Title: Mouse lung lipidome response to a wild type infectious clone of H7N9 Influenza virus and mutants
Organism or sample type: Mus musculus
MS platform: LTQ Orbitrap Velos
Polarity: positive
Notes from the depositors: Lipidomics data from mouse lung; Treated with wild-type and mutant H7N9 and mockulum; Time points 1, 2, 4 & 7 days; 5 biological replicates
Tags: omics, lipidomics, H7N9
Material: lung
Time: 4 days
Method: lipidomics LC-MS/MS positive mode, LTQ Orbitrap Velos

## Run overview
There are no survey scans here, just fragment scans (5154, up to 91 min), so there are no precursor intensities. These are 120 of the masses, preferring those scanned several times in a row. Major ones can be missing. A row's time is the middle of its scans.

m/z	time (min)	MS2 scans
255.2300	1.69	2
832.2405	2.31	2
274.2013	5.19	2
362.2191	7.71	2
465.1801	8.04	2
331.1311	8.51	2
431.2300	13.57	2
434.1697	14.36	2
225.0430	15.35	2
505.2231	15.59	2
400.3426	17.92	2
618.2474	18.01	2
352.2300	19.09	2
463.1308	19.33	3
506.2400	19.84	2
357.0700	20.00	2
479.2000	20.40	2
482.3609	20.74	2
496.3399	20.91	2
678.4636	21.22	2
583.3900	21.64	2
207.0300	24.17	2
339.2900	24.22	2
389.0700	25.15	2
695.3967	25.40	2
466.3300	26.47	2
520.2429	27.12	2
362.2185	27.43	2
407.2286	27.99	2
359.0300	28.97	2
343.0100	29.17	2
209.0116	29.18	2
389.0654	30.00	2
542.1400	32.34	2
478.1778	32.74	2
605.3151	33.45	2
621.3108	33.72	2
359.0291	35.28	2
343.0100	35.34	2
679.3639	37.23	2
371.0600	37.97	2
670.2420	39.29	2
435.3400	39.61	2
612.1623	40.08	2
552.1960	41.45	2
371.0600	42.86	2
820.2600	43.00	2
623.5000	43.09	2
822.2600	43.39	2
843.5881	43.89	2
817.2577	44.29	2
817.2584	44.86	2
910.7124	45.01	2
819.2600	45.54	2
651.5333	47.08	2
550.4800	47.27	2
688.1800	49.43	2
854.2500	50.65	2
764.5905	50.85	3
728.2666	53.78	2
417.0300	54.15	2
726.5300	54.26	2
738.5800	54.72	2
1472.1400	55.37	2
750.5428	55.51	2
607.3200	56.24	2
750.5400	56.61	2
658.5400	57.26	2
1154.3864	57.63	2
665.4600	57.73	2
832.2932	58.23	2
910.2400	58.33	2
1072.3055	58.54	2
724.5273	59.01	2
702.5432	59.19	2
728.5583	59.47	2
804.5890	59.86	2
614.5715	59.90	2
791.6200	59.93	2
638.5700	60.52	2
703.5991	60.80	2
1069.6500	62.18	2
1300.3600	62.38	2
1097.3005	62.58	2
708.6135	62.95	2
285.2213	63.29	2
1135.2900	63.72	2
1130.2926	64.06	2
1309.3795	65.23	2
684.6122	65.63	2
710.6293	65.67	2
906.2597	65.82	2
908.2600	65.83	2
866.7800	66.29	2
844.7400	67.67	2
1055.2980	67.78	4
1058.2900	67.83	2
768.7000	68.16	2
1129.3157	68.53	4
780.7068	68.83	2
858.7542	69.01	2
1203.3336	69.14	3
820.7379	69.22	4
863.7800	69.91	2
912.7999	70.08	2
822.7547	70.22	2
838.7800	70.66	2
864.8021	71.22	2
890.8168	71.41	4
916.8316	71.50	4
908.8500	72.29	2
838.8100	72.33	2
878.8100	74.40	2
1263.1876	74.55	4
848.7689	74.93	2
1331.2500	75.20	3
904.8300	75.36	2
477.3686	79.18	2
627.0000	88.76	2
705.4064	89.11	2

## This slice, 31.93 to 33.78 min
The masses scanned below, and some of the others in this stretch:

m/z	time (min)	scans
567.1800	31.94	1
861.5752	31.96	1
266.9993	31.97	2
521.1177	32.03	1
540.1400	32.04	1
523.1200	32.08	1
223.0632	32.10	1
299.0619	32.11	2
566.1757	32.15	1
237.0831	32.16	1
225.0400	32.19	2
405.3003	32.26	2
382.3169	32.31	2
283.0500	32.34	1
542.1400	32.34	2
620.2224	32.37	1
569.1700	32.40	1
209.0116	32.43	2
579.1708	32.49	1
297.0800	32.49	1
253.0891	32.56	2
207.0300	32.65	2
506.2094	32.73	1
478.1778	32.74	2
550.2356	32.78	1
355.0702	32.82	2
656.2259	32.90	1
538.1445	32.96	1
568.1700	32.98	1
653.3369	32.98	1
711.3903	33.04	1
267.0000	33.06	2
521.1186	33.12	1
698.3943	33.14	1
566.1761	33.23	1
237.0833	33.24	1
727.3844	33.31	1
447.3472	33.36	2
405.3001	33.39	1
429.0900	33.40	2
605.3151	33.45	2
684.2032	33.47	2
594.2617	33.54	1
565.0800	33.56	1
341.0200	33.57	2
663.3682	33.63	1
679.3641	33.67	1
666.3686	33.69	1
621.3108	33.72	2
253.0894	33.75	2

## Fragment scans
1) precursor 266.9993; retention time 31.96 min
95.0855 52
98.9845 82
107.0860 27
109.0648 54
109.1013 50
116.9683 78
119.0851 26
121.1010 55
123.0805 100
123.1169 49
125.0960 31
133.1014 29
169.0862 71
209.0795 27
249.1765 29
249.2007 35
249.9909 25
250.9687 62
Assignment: Likely inorganic or metal-containing ion. A better scan would help confirm this. (p = 0.75)

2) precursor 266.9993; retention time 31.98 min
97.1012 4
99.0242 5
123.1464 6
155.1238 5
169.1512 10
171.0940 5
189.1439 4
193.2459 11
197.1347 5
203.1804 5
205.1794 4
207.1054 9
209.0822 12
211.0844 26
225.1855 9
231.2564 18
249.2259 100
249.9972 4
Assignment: Likely inorganic or metal-containing ion. A better scan would help confirm this. (p = 0.68)

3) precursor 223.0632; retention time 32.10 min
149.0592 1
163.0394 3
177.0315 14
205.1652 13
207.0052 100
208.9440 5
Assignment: Likely siloxane background ion. A better scan would help confirm this. (p = 0.93)

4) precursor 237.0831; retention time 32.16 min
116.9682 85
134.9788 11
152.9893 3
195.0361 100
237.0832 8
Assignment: Likely inorganic or metal-containing ion. (p = 0.93)

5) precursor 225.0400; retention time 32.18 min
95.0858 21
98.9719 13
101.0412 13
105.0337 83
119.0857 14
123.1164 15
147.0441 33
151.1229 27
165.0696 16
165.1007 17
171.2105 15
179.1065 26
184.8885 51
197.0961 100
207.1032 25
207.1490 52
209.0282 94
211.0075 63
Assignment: Not annotated.

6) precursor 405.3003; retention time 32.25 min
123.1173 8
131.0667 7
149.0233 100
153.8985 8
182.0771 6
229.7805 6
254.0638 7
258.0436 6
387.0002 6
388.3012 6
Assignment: Best ion formula, uncertain: C25H41O4+. (p = 0.61).
Assigned peaks:
- m/z 149.0233 C8H5O3+
- m/z 123.1173 C9H15+

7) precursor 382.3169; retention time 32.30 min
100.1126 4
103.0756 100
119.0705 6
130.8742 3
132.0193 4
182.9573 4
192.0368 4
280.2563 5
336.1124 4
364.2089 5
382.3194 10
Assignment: Low-mass fragments fit 119.0705 C5H11O3+, 103.0756 C5H11O2+.

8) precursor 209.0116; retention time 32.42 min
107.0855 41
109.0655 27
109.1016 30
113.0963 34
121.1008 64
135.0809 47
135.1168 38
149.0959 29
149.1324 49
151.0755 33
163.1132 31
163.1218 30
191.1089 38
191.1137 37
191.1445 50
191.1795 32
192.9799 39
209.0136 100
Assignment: Unknown.

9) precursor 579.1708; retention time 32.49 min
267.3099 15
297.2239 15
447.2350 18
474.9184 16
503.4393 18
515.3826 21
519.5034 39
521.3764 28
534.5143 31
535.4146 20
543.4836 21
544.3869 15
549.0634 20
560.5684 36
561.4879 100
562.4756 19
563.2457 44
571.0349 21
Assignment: Best ion formula, uncertain: C27H31O14+. Much of the strong signal is not assigned to this ion.

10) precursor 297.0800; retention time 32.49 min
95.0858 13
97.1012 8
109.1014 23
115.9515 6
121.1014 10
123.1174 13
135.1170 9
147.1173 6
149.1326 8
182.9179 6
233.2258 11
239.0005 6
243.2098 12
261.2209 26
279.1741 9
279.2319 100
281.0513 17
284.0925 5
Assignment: Low-mass fragments fit 147.1173 C11H15+, 135.1170 C10H15+, 123.1174 C9H15+, 121.1014 C9H13+, 109.1014 C8H13+, 97.1012 C7H13+, 95.0858 C7H11+.

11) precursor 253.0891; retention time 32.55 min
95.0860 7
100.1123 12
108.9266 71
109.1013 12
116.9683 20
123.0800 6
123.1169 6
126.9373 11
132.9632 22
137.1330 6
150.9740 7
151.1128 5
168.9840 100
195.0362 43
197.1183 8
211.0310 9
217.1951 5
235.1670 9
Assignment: Low-mass fragments fit 123.1169 C9H15+, 109.1013 C8H13+, 95.0860 C7H11+.

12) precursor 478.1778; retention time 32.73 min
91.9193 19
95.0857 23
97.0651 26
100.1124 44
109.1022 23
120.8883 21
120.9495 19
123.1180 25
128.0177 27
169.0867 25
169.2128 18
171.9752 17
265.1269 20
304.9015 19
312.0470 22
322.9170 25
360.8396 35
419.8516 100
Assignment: Low-mass fragments fit 109.1022 C8H13+, 100.1124 C6H14N+, 97.0651 C6H9O+, 95.0857 C7H11+.

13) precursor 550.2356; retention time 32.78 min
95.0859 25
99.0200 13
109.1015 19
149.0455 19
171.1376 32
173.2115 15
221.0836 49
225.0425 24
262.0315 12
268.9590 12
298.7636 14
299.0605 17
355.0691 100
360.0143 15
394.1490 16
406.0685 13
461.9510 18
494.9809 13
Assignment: Low-mass fragments fit 109.1015 C8H13+, 95.0859 C7H11+.

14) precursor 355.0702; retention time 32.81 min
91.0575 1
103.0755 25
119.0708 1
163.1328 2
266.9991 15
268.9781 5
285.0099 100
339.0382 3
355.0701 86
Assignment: Likely siloxane background ion. (p = 0.95)

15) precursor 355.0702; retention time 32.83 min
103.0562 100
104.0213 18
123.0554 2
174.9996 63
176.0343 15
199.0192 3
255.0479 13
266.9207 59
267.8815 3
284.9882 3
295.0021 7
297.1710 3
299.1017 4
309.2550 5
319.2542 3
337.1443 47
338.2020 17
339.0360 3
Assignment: Likely siloxane background ion. A better scan would help confirm this. (p = 0.93)

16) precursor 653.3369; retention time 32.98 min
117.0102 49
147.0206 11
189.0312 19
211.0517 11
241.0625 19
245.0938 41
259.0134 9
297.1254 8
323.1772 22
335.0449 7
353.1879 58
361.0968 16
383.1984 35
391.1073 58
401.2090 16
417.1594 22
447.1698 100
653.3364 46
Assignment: Best ion formula, uncertain: C34H55O8P2+. (p = 0.57).
Assigned peaks:
- m/z 653.3364 C34H55O8P2+ (precursor)
- m/z 447.1698 C20H33O7P2+
- m/z 417.1594 C19H31O6P2+
- m/z 391.1073 C16H25O7P2+
- m/z 383.1984 C20H32O5P+
- m/z 361.0968 C15H23O6P2+
- m/z 353.1879 C19H30O4P+
- m/z 335.0449 C12H17O7P2+
- m/z 323.1772 C18H28O3P+
- m/z 297.1254 C15H22O4P+
- m/z 259.0134 C6H13O7P2+
- m/z 245.0938 C11H18O4P+
- m/z 241.0625 C11H14O4P+
- m/z 211.0517 C10H12O3P+
- m/z 189.0312 C7H10O4P+
- m/z 147.0206 C5H8O3P+

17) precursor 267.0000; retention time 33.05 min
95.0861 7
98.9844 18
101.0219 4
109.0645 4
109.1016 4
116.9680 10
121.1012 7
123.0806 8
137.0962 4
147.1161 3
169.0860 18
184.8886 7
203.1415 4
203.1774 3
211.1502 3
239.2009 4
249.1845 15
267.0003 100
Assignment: Unknown.

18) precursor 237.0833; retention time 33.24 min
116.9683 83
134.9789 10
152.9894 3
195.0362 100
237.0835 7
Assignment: Likely inorganic or metal-containing ion. (p = 0.93)

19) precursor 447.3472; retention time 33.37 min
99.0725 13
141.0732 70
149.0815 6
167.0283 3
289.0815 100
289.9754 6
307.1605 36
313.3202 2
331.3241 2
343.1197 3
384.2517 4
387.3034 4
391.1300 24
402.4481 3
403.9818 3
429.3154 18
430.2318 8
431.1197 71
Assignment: Best ion formula, uncertain: C28H47O4+. A better scan would help confirm this. Much of the strong signal is not assigned to this ion.

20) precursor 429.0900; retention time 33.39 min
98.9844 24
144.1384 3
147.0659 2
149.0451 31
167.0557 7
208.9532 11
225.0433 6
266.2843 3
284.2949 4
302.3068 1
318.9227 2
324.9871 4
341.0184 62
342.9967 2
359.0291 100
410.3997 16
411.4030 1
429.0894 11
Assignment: Likely siloxane background ion. (p = 0.95)

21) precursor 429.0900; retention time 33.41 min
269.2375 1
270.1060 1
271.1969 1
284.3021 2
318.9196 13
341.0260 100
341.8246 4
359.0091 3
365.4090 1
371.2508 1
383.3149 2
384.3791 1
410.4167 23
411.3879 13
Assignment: Likely siloxane background ion. A better scan would help confirm this. (p = 0.93)

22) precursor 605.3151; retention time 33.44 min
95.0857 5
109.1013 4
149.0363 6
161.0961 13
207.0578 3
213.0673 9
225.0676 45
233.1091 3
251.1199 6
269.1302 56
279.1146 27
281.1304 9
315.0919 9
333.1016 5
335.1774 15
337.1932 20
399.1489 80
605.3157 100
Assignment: Likely formula C33H50O6P2 ([M+H]+, ion C33H51O6P2+). (p = 0.77). Class: Benzene and substituted derivatives.
Assigned peaks:
- m/z 605.3157 C33H51O6P2+ (precursor)
- m/z 399.1489 C19H29O5P2+
- m/z 337.1932 C19H30O3P+
- m/z 335.1774 C19H28O3P+
- m/z 333.1016 C14H23O5P2+
- m/z 315.0919 C14H21O4P2+
- m/z 281.1304 C15H22O3P+
- m/z 279.1146 C15H20O3P+
- m/z 269.1302 C14H22O3P+
- m/z 225.0676 C11H14O3P+
- m/z 213.0673 C10H14O3P+
- m/z 161.0961 C11H13O+
- m/z 149.0363 C5H10O3P+
- m/z 109.1013 C8H13+
- m/z 95.0857 C7H11+

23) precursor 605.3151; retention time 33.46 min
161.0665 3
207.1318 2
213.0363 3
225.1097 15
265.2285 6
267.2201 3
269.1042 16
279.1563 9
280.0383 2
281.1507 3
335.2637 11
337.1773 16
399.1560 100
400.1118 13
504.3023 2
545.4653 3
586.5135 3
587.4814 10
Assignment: Best ion formula, uncertain: C33H51O6P2+. A better scan would help confirm this.

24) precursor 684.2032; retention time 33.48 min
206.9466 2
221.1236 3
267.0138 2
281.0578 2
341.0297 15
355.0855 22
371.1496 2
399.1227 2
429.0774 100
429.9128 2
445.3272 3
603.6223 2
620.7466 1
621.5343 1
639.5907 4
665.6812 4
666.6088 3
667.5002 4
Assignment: Likely siloxane background ion. A better scan would help confirm this. (p = 0.93)

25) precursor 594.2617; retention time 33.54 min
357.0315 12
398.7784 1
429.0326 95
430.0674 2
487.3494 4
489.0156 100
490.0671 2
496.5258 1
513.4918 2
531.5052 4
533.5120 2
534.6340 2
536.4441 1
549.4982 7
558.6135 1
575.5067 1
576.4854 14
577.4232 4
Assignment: Likely siloxane background ion. A better scan would help confirm this. (p = 0.93)

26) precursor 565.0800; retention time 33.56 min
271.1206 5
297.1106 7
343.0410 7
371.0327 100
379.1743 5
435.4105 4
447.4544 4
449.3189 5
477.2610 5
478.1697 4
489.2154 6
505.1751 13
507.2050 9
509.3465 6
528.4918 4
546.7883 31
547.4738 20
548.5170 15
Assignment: Best ion formula, uncertain: C16H27N2O16P2+. A better scan would help confirm this.

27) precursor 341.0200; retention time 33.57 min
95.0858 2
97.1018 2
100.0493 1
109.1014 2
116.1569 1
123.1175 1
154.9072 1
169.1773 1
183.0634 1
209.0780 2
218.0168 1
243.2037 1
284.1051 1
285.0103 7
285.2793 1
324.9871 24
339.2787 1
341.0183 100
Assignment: Low-mass fragments fit 123.1175 C9H15+, 109.1014 C8H13+, 97.1018 C7H13+, 95.0858 C7H11+.

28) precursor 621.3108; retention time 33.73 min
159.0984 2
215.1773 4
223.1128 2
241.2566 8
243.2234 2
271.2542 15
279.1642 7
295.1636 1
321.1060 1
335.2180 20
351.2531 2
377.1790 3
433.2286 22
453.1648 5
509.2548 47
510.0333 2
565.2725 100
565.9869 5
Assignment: Ion formula C33H51O7P2+; adduct and structure open. A better scan would help confirm this.

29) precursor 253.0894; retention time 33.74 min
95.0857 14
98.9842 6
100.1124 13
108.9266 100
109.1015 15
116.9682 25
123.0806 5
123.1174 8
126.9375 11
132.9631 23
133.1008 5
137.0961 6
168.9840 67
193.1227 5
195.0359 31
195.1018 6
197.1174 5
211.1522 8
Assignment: Low-mass fragments fit 133.1008 C10H13+, 123.1174 C9H15+, 109.1015 C8H13+, 95.0857 C7H11+.

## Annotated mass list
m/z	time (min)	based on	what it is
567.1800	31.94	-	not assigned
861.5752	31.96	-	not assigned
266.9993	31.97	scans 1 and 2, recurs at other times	probably an inorganic or metal-containing ion (perhaps background, or a peak's tail)
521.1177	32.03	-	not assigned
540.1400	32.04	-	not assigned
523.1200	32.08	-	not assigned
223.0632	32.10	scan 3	probably a siloxane background ion
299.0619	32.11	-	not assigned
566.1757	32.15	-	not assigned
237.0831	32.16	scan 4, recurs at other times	probably an inorganic or metal-containing ion (perhaps background, or a peak's tail)
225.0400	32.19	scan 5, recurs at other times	not assigned (perhaps background, or a peak's tail)
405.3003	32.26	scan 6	tentatively C25H41O4+
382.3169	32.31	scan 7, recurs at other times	not assigned (perhaps background, or a peak's tail)
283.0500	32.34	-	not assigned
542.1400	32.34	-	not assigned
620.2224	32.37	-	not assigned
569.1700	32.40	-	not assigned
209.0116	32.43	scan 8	not assigned
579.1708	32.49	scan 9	tentatively C27H31O14+ (the spectrum may be mixed)
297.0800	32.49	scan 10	not assigned
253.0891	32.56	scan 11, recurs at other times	not assigned (perhaps background, or a peak's tail)
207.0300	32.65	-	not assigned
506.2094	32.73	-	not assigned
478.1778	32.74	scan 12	not assigned
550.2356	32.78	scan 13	not assigned
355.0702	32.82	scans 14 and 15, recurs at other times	probably a siloxane background ion (perhaps background, or a peak's tail)
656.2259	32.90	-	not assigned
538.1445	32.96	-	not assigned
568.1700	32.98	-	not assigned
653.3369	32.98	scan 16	tentatively C34H55O8P2+
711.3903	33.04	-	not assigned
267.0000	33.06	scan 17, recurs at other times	not assigned (perhaps background, or a peak's tail)
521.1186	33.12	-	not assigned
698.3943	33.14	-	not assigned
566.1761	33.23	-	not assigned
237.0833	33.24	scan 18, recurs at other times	probably an inorganic or metal-containing ion (perhaps background, or a peak's tail)
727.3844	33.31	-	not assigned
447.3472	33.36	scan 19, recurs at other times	tentatively C28H47O4+ (the spectrum may be mixed) (perhaps background, or a peak's tail)
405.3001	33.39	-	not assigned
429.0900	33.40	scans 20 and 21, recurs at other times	probably a siloxane background ion (perhaps background, or a peak's tail)
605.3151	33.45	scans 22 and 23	probably C33H50O6P2 [M+H]+
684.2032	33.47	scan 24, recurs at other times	probably a siloxane background ion (perhaps background, or a peak's tail)
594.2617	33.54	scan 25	probably a siloxane background ion
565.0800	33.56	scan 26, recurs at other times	tentatively C16H27N2O16P2+ (perhaps background, or a peak's tail)
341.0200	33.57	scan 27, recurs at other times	not assigned (perhaps background, or a peak's tail)
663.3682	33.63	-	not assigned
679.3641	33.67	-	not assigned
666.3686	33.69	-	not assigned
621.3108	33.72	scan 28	probably C33H51O7P2+
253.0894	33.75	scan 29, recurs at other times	not assigned (perhaps background, or a peak's tail)